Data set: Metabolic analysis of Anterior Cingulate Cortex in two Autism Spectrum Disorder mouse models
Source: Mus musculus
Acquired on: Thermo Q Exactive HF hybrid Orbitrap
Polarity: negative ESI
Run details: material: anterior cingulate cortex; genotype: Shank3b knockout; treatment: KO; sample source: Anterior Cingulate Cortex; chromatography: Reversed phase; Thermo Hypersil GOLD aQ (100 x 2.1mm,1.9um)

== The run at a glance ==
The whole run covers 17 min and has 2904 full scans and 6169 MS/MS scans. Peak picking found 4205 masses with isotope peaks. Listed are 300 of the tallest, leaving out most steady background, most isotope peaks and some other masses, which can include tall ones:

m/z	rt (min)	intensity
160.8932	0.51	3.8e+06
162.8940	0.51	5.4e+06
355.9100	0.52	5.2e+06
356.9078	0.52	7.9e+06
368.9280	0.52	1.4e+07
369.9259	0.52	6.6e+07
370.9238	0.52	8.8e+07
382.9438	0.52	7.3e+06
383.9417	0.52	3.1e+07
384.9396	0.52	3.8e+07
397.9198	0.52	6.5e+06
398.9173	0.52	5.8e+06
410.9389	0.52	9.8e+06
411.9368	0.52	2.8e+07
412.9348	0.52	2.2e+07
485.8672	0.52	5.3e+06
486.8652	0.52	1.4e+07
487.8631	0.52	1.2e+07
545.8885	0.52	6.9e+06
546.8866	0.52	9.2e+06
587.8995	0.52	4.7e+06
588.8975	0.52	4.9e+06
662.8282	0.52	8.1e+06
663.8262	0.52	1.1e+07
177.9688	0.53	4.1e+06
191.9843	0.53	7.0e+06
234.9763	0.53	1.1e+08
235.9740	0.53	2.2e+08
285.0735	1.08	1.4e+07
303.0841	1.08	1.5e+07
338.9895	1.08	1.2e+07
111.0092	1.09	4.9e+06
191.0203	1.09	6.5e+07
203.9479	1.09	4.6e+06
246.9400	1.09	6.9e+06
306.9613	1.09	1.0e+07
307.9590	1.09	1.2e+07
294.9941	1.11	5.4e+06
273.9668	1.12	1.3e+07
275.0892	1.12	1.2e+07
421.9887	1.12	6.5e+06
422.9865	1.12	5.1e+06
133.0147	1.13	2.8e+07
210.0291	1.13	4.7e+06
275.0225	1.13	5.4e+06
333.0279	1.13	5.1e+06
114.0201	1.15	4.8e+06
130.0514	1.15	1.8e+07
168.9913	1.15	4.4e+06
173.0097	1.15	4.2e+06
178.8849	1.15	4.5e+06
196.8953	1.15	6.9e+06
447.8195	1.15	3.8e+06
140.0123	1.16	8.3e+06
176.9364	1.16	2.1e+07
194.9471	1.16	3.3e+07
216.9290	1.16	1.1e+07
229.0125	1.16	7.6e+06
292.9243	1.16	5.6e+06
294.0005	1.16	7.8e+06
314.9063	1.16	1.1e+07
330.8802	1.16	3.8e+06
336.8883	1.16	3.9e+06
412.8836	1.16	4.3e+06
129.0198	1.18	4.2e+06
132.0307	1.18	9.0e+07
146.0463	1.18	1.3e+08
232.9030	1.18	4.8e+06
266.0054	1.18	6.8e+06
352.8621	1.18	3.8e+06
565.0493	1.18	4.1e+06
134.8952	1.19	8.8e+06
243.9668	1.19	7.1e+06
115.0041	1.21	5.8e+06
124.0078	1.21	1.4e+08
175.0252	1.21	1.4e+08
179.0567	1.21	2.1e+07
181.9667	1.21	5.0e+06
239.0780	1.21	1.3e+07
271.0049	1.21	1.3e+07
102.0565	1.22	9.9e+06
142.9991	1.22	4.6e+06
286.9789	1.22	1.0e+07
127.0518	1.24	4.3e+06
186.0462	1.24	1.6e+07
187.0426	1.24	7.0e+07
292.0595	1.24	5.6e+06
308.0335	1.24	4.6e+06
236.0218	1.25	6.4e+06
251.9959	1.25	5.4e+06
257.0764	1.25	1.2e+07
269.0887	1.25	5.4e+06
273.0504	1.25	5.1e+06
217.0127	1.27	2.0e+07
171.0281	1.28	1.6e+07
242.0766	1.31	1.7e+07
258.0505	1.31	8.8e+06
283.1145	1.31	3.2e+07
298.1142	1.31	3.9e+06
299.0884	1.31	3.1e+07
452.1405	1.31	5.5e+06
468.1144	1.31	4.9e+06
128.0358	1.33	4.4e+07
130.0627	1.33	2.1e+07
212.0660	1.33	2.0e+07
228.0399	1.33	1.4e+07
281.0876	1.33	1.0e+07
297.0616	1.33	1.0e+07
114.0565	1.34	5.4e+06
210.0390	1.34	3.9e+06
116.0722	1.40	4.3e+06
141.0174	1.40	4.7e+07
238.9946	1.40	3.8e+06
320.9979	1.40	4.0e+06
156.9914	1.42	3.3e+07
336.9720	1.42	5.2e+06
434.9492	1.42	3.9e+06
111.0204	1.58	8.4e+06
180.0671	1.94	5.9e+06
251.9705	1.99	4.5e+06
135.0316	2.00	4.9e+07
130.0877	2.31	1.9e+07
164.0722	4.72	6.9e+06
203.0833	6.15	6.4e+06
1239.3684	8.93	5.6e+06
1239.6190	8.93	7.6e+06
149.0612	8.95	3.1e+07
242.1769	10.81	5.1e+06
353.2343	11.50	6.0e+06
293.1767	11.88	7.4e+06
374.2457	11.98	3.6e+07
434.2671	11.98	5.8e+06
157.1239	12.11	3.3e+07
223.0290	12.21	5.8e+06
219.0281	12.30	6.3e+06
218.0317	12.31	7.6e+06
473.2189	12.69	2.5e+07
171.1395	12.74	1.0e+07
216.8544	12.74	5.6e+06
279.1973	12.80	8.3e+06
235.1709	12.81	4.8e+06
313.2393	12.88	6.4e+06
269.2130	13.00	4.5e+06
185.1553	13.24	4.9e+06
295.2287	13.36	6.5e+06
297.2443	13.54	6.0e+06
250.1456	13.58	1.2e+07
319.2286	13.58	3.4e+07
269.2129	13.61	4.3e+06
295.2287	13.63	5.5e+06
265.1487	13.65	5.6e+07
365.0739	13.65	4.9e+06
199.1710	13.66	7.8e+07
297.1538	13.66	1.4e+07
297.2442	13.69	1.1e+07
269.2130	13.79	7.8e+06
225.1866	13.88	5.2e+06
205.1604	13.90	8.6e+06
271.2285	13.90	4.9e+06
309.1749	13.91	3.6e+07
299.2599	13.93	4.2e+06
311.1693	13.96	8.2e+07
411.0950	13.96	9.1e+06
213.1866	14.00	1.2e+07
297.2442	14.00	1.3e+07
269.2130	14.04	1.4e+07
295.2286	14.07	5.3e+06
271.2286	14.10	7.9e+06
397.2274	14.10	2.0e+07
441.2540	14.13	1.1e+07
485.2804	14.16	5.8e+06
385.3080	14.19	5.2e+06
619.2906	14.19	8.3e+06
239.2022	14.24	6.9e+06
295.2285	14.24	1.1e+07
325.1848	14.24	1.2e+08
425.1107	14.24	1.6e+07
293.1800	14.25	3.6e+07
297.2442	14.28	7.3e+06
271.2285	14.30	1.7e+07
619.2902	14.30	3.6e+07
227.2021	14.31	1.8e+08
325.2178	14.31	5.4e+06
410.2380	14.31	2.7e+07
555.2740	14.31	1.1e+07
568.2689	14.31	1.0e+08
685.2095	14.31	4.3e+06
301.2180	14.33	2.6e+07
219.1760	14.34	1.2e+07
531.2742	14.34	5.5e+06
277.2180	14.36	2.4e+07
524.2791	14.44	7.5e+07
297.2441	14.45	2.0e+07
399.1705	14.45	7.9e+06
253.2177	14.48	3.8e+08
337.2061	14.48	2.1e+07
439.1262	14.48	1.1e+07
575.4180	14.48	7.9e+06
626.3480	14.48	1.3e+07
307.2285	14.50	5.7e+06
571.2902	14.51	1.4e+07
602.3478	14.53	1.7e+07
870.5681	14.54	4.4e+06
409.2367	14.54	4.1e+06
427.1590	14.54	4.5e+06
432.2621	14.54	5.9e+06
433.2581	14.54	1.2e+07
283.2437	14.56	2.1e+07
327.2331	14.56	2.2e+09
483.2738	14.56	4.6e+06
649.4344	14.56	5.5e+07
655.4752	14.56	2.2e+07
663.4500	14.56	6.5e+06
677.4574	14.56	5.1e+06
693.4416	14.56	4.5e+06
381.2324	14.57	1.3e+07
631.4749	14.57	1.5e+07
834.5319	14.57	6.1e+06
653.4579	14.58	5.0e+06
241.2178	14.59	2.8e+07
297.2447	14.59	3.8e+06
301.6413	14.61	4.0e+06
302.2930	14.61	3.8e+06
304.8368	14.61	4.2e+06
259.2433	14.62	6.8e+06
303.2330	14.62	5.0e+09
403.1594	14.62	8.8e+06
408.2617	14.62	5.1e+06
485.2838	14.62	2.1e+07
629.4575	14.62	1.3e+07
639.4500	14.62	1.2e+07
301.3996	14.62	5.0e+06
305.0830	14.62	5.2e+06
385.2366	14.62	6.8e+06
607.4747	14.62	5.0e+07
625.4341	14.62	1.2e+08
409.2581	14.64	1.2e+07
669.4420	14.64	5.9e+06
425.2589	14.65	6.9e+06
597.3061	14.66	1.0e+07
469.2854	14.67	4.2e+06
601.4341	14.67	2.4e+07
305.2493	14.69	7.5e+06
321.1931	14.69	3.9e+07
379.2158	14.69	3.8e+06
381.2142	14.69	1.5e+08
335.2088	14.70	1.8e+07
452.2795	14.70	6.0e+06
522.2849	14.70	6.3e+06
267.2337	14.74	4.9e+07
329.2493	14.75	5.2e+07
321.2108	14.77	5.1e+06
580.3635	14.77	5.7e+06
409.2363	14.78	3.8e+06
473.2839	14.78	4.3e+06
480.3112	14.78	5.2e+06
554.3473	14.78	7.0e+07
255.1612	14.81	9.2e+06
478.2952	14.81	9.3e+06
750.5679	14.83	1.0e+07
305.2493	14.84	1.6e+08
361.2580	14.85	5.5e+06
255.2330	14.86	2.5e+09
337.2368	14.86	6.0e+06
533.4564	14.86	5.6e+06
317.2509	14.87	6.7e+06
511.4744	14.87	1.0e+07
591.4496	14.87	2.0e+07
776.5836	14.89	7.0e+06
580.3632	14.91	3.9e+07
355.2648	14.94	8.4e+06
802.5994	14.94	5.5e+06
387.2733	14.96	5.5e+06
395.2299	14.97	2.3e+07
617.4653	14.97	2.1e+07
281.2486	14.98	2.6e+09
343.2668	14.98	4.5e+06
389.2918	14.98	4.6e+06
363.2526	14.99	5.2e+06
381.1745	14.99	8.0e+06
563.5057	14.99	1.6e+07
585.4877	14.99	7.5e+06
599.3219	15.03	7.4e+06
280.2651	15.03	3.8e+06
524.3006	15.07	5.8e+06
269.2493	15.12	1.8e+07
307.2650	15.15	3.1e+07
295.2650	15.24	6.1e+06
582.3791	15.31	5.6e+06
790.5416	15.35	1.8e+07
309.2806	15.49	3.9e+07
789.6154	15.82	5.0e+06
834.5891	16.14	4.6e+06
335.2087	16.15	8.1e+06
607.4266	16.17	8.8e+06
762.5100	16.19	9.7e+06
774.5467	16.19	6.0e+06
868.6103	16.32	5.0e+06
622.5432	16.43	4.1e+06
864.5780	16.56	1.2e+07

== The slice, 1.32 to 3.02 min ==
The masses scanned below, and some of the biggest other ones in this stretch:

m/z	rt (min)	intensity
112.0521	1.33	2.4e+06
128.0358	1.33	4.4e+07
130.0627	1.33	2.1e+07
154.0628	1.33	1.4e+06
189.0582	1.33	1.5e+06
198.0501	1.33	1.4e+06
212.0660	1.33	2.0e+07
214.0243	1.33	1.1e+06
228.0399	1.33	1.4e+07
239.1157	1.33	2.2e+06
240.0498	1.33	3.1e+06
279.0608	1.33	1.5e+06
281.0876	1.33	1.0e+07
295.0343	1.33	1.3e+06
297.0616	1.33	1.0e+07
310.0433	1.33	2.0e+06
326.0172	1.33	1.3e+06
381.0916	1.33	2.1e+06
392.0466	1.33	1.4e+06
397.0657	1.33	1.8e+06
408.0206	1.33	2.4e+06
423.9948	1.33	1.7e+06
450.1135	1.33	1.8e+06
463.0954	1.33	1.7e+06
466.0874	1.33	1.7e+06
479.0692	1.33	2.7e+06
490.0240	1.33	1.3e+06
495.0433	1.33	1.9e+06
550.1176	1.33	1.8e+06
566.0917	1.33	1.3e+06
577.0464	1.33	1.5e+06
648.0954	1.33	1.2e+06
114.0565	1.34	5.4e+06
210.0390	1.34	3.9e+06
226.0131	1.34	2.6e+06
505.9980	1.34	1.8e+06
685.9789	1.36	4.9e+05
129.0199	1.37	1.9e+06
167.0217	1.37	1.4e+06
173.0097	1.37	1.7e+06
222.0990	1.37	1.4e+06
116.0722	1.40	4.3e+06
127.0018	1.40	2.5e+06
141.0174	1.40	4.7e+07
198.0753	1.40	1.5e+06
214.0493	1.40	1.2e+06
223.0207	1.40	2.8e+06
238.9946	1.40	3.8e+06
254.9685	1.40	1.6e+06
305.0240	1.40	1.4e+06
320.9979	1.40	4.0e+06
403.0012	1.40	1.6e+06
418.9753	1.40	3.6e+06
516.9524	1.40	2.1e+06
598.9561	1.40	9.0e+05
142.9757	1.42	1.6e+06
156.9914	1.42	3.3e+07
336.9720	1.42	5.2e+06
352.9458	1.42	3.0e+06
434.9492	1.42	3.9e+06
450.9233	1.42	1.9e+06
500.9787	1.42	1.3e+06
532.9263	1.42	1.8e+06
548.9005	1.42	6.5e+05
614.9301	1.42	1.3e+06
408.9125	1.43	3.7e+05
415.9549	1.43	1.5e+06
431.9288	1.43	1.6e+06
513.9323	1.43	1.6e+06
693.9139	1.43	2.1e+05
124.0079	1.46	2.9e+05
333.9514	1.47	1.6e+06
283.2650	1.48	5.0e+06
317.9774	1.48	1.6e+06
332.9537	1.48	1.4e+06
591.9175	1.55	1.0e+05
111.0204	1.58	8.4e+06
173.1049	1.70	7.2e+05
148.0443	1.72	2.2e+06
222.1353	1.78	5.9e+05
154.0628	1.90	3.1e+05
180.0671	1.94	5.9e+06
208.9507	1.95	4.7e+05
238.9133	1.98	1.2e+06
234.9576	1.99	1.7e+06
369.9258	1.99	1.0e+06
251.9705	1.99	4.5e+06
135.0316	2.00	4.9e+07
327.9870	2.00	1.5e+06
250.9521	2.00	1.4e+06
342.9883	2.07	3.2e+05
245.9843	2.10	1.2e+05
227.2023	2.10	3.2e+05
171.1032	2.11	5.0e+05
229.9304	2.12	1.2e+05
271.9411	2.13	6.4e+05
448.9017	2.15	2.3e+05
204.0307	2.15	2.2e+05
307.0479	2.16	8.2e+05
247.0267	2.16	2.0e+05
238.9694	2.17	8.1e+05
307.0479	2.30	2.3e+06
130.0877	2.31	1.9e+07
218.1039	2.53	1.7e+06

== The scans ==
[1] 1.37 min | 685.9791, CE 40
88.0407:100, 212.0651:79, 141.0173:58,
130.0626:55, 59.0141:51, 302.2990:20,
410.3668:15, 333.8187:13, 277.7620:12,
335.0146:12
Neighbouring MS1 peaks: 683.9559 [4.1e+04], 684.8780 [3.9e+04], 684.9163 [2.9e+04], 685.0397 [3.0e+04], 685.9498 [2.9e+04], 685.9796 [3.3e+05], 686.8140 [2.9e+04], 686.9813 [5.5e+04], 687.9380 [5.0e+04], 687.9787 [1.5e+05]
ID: Unknown.

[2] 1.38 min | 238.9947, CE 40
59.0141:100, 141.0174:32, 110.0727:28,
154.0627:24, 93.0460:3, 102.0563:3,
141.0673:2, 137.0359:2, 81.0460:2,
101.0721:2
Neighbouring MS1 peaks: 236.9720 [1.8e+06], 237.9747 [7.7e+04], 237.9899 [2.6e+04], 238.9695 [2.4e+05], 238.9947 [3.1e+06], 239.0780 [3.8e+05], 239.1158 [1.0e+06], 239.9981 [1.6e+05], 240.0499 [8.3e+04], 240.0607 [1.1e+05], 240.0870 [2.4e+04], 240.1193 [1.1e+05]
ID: Probably not a sample metabolite as such: salt cluster ion, C4H9O8PNa-. Confidence 0.93.

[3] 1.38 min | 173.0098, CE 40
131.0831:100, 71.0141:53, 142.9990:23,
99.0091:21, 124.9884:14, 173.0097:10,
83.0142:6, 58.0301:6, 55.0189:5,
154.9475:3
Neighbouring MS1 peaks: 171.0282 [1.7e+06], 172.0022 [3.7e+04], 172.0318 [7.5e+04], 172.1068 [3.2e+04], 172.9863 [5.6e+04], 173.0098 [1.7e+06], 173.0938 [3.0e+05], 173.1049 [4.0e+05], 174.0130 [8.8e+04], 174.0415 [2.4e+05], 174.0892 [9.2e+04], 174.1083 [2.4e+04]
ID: The ion is C6H5O6-. This scan alone may not settle the call. Confidence 0.98.
Annotated peaks:
173.0097: precursor
142.9990: C5H3O5-
99.0091: C4H3O3-
83.0142: C4H3O2-
71.0141: C3H3O2-
55.0189: C3H3O-

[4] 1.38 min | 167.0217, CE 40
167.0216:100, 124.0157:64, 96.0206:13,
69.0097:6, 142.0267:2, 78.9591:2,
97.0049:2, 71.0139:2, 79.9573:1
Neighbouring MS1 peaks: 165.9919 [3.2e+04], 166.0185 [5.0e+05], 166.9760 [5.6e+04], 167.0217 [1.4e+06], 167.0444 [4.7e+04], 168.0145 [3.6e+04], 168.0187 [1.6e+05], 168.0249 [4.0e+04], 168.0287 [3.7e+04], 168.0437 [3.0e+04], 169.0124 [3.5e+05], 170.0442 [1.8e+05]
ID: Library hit: Uric acid; C5H4N4O3; [M-H]-; O=c1[nH]c(=O)c2[nH]c(=O)[nH]c2[nH]1.
Annotated peaks:
167.0216: precursor
124.0157: C4H2N3O2-
97.0049: C3HN2O2-
96.0206: C3H2N3O-
69.0097: C2HN2O-

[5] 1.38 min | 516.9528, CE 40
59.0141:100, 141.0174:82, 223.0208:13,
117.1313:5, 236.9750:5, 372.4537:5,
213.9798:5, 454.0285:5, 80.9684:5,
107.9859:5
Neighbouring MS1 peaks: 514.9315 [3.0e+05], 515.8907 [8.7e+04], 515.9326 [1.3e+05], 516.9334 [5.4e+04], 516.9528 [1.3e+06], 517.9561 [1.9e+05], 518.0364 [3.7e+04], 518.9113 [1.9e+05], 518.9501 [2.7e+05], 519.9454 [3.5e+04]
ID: Probably not a sample metabolite as such: salt cluster ion, C10H18O14PNa2K2-. Confidence 0.90.

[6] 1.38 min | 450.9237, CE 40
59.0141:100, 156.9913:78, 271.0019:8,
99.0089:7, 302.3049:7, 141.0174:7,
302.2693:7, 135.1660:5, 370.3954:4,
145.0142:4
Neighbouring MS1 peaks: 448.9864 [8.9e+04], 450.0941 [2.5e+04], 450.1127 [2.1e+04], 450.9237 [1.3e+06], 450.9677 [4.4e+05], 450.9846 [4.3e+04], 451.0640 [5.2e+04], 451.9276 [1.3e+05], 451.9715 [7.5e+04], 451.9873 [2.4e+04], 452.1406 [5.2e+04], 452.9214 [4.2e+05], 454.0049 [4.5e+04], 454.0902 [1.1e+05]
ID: Unassigned.

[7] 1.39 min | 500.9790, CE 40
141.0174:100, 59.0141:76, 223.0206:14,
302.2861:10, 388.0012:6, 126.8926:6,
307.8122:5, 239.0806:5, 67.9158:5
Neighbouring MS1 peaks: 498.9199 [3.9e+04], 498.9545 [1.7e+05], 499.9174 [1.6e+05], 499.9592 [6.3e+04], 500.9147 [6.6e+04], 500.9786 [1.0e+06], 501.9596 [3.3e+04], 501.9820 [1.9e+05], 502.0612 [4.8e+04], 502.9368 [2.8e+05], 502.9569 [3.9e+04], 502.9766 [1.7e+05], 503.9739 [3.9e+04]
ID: Probably not a sample metabolite as such: salt cluster ion, C12H18O12Na3K2-. Confidence 0.81.

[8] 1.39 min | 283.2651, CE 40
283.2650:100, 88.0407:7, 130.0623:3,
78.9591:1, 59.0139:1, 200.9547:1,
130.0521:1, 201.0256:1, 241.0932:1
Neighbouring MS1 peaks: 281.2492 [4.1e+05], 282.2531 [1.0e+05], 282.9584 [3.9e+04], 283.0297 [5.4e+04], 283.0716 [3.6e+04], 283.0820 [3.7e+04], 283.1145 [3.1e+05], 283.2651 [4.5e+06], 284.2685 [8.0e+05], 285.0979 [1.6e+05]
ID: The ion is C18H35O2-.

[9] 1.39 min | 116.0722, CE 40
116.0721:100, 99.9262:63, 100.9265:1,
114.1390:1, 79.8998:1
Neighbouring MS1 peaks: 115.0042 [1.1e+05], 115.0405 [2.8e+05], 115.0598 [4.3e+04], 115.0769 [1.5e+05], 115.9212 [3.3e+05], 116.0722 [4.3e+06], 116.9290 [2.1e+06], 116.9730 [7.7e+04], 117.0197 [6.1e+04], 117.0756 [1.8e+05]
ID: Best ion formula, uncertain: C5H10NO2-. This scan alone may not settle the call.

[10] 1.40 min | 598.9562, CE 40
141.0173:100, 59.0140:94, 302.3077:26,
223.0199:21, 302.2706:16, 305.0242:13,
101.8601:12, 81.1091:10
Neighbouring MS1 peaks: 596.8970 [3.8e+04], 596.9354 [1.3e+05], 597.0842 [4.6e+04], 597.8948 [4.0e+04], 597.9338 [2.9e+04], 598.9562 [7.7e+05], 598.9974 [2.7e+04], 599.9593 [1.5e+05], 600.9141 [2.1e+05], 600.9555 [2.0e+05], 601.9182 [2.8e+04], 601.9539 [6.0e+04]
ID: Probably not a sample metabolite as such: salt cluster ion, C12H21O16PNa3K2-. This scan alone may not settle the call. Confidence 0.82.

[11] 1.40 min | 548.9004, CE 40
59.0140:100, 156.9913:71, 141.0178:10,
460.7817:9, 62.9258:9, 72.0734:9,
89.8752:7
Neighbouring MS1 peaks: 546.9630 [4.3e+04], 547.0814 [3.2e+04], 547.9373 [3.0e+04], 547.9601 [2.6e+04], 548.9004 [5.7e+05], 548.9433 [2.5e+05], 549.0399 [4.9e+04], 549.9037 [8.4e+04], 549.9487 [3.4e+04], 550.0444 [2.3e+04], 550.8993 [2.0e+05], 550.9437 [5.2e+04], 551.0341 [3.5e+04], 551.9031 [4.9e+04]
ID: Probably not a sample metabolite as such: salt cluster ion, C6H12O18P2Na5-. Confidence 0.90.

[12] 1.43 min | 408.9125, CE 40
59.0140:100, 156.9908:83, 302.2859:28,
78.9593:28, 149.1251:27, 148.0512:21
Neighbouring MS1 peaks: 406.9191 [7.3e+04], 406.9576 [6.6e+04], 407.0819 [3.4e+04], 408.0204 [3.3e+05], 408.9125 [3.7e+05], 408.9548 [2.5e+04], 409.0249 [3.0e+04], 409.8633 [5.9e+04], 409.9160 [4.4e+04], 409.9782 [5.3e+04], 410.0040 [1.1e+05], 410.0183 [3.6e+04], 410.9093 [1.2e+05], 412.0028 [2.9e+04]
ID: Tentative formulas, best first: C11H4BrF2N2O8-, score 0.08.

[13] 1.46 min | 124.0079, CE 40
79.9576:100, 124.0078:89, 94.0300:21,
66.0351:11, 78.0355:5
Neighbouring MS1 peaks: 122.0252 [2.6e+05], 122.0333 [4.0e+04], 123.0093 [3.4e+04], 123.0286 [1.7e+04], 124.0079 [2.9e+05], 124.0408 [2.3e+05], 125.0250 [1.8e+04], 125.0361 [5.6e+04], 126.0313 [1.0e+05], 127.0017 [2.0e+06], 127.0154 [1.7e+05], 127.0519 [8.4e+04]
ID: Best structure, with high confidence: Taurine, NCCS(=O)(=O)O (C2H7NO3S, [M-H]-). Confidence 0.95. Class: Organic sulfonic acids and derivatives.
Structure candidates for C2H7NO3S [M-H]-, most likely first:
Taurine, NCCS(=O)(=O)O, p=95%
something else, p=5%

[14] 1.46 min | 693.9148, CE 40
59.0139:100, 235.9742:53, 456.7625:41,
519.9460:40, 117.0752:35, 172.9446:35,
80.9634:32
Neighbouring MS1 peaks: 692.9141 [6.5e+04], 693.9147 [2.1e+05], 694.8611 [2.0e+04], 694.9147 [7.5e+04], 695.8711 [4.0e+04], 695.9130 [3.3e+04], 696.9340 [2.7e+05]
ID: Reads as inorganic or metal-containing ion. Confidence 0.65.

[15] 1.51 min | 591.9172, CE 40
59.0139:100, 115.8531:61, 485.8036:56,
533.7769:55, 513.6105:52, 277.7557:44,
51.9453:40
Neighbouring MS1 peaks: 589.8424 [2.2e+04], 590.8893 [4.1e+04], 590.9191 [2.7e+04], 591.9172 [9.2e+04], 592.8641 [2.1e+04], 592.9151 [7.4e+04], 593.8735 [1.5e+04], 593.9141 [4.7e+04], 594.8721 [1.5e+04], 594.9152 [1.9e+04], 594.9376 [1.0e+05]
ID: Reads as inorganic or metal-containing ion. Confidence 0.65.

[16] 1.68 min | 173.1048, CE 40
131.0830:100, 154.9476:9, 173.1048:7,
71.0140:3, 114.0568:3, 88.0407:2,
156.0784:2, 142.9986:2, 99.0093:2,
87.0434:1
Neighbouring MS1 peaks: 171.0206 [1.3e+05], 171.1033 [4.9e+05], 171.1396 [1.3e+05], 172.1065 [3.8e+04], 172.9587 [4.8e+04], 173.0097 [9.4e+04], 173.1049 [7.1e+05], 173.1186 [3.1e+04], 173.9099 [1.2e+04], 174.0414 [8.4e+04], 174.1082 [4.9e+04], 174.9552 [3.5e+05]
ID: The ion is C6H13N4O2-. Confidence 1.00. Class: Carboxylic acids and derivatives.
Annotated peaks:
173.1048: precursor
131.0830: C5H11N2O2-

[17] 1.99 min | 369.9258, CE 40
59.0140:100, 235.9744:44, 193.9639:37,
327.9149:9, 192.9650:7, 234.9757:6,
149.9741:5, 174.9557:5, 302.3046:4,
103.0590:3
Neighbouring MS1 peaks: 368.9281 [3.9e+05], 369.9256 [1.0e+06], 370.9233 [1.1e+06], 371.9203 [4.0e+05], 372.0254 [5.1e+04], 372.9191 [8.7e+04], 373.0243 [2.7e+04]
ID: Reads as inorganic or metal-containing ion. Confidence 0.80.

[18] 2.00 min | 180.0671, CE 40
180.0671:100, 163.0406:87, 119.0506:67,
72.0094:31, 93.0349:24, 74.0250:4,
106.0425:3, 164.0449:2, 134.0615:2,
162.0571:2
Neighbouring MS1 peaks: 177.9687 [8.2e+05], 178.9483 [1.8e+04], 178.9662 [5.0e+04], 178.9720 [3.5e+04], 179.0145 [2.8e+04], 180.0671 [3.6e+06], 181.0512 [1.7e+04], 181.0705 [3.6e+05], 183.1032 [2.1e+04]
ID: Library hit: Tyrosine; C9H11NO3; [M-H]-; C(=O)(O)C(N)Cc1ccc(O)cc1.
Annotated peaks:
180.0671: precursor
163.0406: C9H7O3-
162.0571: C9H8NO2-
134.0615: C8H8NO-
119.0506: C8H7O-
93.0349: C6H5O- (piece *c1ccc(O)cc1)
74.0250: C2H4NO2- glycinate
72.0094: C2H2NO2-

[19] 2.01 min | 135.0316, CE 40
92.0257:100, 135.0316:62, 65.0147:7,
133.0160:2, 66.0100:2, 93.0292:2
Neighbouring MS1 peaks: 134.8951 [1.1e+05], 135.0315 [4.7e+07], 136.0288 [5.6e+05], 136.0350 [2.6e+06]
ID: The ion is C5H3N4O-. Confidence 1.00. Class: Imidazopyrimidines.
Annotated peaks:
135.0316: precursor
92.0257: C4H2N3-
65.0147: C3HN2-

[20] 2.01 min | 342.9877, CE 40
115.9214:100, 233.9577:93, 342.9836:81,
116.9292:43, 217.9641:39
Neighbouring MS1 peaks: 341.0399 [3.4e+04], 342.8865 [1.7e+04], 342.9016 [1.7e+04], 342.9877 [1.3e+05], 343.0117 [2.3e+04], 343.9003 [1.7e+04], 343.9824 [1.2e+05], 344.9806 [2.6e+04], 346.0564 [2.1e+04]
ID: Reads as inorganic or metal-containing ion. Confidence 0.80.

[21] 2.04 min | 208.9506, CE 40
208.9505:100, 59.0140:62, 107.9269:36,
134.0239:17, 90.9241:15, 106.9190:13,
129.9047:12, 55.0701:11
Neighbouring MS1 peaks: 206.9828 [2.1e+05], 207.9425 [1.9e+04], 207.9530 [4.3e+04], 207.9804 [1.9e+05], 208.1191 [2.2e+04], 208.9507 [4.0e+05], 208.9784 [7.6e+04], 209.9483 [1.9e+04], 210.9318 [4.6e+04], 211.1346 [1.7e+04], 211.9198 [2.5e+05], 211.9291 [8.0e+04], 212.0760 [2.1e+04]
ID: Reads as inorganic or metal-containing ion. This scan alone may not settle the call. Confidence 0.78.

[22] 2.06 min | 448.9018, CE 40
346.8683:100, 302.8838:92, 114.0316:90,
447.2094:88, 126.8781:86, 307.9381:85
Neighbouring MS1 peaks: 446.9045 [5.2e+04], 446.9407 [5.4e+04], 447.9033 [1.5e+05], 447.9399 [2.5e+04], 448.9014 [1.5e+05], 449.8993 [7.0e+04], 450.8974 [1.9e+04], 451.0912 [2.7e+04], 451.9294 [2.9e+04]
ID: Reads as inorganic or metal-containing ion. Confidence 0.65.

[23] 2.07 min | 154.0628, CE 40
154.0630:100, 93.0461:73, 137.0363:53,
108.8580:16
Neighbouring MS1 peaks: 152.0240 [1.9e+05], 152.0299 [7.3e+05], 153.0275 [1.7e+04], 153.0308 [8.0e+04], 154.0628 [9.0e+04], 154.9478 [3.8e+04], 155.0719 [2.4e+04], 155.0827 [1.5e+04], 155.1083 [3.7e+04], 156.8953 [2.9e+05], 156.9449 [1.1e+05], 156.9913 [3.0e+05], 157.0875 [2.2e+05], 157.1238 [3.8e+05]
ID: The ion is C6H8N3O2-. Confidence 1.00. Class: Carboxylic acids and derivatives.
Annotated peaks:
154.0630: precursor
137.0363: C6H5N2O2-
93.0461: C5H5N2-

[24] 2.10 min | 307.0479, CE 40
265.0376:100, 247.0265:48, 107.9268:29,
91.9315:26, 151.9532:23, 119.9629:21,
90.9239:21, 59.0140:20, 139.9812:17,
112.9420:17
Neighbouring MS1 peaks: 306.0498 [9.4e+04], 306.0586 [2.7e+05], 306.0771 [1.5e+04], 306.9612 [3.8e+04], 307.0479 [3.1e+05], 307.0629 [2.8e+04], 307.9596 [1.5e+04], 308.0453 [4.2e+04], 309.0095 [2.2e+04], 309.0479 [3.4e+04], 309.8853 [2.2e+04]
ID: Best ion formula, uncertain: C14H11O8-. Some main peaks are unassigned, so the spectrum may be mixed.

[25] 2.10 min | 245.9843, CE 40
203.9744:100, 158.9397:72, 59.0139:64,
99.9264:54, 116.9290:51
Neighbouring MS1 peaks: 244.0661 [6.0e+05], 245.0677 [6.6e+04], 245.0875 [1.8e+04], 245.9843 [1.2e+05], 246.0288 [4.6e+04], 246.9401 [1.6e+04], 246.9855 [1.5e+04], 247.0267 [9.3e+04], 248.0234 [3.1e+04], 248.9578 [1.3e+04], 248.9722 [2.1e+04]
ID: Reads as inorganic or metal-containing ion. Confidence 0.80.

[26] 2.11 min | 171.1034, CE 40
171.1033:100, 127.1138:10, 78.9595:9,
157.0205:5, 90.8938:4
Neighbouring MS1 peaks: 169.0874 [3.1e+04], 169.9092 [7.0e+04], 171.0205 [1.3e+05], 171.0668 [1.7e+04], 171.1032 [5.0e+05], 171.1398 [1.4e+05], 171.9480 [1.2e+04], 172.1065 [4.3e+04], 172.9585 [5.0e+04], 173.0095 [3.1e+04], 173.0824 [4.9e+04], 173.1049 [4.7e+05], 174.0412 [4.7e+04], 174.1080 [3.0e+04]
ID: The ion is C9H15O3-.

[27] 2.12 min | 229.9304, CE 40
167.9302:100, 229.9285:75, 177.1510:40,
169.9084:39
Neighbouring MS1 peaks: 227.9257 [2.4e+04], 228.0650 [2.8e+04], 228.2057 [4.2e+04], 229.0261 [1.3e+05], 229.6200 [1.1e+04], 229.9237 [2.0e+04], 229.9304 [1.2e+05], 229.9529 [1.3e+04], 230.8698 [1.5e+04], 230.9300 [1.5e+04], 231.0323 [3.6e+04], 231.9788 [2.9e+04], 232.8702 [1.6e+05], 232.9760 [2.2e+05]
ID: Reads as inorganic or metal-containing ion. This scan alone may not settle the call. Confidence 0.78.

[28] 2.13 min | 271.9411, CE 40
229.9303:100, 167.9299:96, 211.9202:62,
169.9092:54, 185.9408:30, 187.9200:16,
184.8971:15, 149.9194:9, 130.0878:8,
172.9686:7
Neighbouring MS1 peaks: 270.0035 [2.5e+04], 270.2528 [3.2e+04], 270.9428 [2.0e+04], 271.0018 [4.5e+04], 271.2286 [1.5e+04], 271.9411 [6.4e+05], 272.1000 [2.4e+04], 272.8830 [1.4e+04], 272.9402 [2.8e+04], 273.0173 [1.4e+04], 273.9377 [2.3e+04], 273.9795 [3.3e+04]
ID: Reads as inorganic or metal-containing ion. Confidence 0.80.

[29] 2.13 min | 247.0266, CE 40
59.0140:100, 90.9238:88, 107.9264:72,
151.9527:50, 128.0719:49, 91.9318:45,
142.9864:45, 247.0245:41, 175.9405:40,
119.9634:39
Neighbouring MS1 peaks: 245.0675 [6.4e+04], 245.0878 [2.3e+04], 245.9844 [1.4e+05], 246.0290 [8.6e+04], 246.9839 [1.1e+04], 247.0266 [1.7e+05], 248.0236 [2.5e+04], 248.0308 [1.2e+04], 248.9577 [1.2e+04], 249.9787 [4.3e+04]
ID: Comes out with scan 24, whose fragments include this mass, so it may be a piece broken off in the ion source. From this scan alone: Reads as inorganic or metal-containing ion. Confidence 0.80.

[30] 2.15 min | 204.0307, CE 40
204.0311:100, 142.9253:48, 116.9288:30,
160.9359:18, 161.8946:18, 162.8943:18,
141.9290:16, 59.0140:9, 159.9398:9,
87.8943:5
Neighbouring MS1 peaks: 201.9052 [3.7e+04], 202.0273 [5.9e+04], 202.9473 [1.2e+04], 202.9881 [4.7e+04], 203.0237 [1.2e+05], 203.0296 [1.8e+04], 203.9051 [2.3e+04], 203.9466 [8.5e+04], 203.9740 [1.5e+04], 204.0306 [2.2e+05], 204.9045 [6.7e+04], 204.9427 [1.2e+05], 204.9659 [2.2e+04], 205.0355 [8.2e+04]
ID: Reads as inorganic or metal-containing ion. Confidence 0.80.

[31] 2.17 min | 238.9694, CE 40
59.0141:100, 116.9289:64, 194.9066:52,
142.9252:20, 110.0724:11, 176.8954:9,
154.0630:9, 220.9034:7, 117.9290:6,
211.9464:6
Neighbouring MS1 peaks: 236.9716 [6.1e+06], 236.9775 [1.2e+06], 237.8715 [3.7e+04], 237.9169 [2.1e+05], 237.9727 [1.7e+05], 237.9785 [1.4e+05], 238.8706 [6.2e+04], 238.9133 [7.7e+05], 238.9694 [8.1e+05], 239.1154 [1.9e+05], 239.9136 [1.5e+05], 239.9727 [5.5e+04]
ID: No confident match or formula. The spectrum may be mixed.

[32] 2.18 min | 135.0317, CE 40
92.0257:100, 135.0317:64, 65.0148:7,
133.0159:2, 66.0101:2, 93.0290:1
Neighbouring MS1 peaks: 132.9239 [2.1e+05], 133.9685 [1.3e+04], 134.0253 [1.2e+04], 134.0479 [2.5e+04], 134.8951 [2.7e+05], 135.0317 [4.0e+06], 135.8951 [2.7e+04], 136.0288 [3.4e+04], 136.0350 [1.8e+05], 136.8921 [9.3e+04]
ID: The ion is C5H3N4O-. Confidence 1.00. Class: Imidazopyrimidines.
Annotated peaks:
135.0317: precursor
92.0257: C4H2N3-
65.0148: C3HN2-

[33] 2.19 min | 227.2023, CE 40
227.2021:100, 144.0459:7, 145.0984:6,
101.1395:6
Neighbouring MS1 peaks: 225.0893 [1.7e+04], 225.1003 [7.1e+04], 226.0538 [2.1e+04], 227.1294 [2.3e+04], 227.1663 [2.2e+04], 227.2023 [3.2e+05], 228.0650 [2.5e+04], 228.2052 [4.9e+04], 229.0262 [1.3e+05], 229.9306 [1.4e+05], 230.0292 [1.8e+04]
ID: The ion is C14H27O2-.

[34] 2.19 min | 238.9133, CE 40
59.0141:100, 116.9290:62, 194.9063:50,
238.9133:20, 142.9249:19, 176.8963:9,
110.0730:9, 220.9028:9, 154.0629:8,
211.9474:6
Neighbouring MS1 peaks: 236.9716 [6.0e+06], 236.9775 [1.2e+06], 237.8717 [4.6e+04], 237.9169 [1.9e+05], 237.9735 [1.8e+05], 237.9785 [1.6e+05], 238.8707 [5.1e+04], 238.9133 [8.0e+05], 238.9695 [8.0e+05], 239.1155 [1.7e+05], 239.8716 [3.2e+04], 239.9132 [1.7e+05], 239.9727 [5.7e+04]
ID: Reads as inorganic or metal-containing ion. Confidence 0.80. The spectrum may be mixed.

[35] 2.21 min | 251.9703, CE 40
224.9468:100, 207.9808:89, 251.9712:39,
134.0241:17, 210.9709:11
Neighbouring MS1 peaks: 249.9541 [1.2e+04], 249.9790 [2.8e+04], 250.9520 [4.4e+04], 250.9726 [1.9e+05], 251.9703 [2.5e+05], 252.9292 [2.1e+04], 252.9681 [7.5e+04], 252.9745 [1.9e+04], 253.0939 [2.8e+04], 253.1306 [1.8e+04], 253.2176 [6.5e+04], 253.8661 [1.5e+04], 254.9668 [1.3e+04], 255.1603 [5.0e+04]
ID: Reads as inorganic or metal-containing ion. Confidence 0.80.

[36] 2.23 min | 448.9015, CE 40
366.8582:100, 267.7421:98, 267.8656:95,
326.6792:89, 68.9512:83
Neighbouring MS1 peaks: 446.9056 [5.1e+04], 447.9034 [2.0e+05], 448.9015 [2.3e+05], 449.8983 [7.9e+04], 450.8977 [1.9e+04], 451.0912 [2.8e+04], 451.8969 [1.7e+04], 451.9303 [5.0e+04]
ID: Reads as inorganic or metal-containing ion. Confidence 0.65.

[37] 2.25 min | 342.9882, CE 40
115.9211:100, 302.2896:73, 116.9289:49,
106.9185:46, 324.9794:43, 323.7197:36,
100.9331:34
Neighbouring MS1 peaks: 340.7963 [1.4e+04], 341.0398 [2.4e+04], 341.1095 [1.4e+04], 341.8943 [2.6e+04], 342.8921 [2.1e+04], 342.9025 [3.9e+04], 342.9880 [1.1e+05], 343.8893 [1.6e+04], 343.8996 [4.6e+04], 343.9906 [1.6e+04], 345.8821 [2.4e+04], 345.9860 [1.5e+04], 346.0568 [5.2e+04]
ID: Reads as inorganic or metal-containing ion. Confidence 0.65.

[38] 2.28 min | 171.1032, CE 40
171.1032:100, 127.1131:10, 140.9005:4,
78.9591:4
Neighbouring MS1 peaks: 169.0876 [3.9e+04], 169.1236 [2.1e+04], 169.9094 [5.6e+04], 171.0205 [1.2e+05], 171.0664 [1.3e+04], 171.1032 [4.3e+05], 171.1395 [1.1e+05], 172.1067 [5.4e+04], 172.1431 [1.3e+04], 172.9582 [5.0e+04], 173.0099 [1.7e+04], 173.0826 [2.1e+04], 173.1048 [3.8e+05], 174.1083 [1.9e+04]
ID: The ion is C9H15O3-. Confidence 0.98.
Annotated peaks:
171.1032: precursor
127.1131: C8H15O-

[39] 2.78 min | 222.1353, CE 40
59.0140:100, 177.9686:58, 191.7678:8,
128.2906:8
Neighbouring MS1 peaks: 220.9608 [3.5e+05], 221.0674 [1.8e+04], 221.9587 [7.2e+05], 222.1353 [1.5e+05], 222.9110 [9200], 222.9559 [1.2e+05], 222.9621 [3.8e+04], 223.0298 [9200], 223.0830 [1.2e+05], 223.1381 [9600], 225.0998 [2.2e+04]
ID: Likely formula C9H21NO5 ([M-H]-, ion C9H20NO5-). Confidence 0.72. The spectrum may be mixed.
Annotated peaks:
59.0140: C2H3O2-

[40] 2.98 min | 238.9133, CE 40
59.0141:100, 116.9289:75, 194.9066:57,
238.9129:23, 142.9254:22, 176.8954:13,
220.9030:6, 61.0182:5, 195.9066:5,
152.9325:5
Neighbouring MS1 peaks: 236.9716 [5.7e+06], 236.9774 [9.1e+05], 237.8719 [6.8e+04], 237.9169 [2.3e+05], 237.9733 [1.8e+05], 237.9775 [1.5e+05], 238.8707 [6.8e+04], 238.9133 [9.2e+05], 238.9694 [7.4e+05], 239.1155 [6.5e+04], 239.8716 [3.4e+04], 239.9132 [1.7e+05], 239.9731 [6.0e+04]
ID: Reads as inorganic or metal-containing ion. Confidence 0.80. The spectrum may be mixed.

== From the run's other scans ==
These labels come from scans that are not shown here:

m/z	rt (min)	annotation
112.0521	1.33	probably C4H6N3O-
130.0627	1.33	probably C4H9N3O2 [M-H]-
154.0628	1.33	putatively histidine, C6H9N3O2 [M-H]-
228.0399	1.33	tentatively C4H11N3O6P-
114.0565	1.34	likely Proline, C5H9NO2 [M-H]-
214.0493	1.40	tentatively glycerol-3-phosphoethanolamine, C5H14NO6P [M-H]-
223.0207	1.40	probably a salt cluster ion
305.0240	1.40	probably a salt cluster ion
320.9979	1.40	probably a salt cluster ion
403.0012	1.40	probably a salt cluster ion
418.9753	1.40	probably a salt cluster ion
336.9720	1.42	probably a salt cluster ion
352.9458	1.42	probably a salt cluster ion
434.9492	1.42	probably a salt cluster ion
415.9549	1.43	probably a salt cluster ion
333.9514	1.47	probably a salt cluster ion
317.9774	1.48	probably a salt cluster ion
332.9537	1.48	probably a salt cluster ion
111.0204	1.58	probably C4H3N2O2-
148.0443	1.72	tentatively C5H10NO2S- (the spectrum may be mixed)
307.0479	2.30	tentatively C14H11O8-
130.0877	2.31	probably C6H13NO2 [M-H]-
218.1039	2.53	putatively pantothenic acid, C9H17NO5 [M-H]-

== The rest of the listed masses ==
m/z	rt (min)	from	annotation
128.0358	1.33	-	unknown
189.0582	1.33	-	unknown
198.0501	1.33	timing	probably [M-H+HCOONa]- of the molecule that gives 130.0627 (C4H9N3O2)
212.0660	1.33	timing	probably [M-H+CH3COONa]- of the molecule that gives 130.0627 (C4H9N3O2)
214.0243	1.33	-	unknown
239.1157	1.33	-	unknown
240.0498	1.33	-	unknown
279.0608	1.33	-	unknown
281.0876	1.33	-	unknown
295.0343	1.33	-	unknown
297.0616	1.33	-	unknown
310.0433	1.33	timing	probably [M-H+CH3COONa]- of the molecule that gives 228.0399 (tentatively C4H12N3O6P)
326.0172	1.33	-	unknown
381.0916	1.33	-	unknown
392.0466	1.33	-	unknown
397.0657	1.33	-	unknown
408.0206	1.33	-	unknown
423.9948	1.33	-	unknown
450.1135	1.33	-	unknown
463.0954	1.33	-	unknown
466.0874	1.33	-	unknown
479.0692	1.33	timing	probably [2M+Na-2H]- of the molecule that gives 228.0399 (tentatively C4H12N3O6P)
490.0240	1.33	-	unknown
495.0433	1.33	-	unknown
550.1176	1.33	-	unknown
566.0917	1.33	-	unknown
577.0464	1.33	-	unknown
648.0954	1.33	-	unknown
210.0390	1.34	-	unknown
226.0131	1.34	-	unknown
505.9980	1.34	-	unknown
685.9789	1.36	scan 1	unknown
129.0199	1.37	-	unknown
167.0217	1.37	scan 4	putatively Uric acid, C5H4N4O3 [M-H]-
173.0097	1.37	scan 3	probably C6H5O6-
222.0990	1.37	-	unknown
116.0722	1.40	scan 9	tentatively C5H10NO2-
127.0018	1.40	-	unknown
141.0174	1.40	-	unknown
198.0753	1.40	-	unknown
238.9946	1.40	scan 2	probably a salt cluster ion
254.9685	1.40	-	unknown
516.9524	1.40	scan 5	probably a salt cluster ion
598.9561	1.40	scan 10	probably a salt cluster ion
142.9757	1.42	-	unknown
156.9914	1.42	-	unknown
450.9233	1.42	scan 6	unknown
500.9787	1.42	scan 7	probably a salt cluster ion
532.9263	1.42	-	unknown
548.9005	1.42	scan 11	probably a salt cluster ion
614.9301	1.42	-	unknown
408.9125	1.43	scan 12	unknown
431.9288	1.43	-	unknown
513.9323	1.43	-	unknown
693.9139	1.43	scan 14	probably an inorganic or metal-containing ion
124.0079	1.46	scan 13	Taurine, C2H7NO3S [M-H]-
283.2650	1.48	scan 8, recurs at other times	probably C18H35O2- (perhaps background, or a peak's tail)
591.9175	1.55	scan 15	probably an inorganic or metal-containing ion
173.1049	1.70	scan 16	C6H13N4O2-
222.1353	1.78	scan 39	probably C9H21NO5 [M-H]- (the spectrum may be mixed)
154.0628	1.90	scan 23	C6H8N3O2-
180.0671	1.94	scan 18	putatively Tyrosine, C9H11NO3 [M-H]-
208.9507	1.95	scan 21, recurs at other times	probably an inorganic or metal-containing ion (perhaps background, or a peak's tail)
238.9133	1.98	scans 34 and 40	probably an inorganic or metal-containing ion
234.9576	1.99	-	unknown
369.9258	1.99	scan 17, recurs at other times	probably an inorganic or metal-containing ion (perhaps background, or a peak's tail)
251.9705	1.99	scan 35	probably an inorganic or metal-containing ion
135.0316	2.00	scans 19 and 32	C5H3N4O-
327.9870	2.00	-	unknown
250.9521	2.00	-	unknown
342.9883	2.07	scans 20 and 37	probably an inorganic or metal-containing ion
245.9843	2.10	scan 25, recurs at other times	probably an inorganic or metal-containing ion (perhaps background, or a peak's tail)
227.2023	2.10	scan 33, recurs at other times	probably C14H27O2- (perhaps background, or a peak's tail)
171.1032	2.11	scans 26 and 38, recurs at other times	probably C9H15O3- (perhaps background, or a peak's tail)
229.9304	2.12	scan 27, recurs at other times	probably an inorganic or metal-containing ion (perhaps background, or a peak's tail)
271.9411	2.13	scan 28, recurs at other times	probably an inorganic or metal-containing ion (perhaps background, or a peak's tail)
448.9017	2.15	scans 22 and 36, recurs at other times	probably an inorganic or metal-containing ion (perhaps background, or a peak's tail)
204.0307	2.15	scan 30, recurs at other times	probably an inorganic or metal-containing ion (perhaps background, or a peak's tail)
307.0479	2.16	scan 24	tentatively C14H11O8- (the spectrum may be mixed)
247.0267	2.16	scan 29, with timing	probably an in-source fragment of the molecule that gives 307.0479 (tentatively C14H11O8-)
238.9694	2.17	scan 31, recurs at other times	unknown (perhaps background, or a peak's tail)

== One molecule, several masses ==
- At 1.33 min, 3 masses probably come from one molecule, C4H9N3O2: 130.0627 [M-H]-, 198.0501 [M-H+HCOONa]- and 212.0660 [M-H+CH3COONa]-.
- At 1.33 min, 3 masses probably come from one molecule, C4H12N3O6P: 228.0399 [M-H]-, 310.0433 [M-H+CH3COONa]- and 479.0692 [2M+Na-2H]-.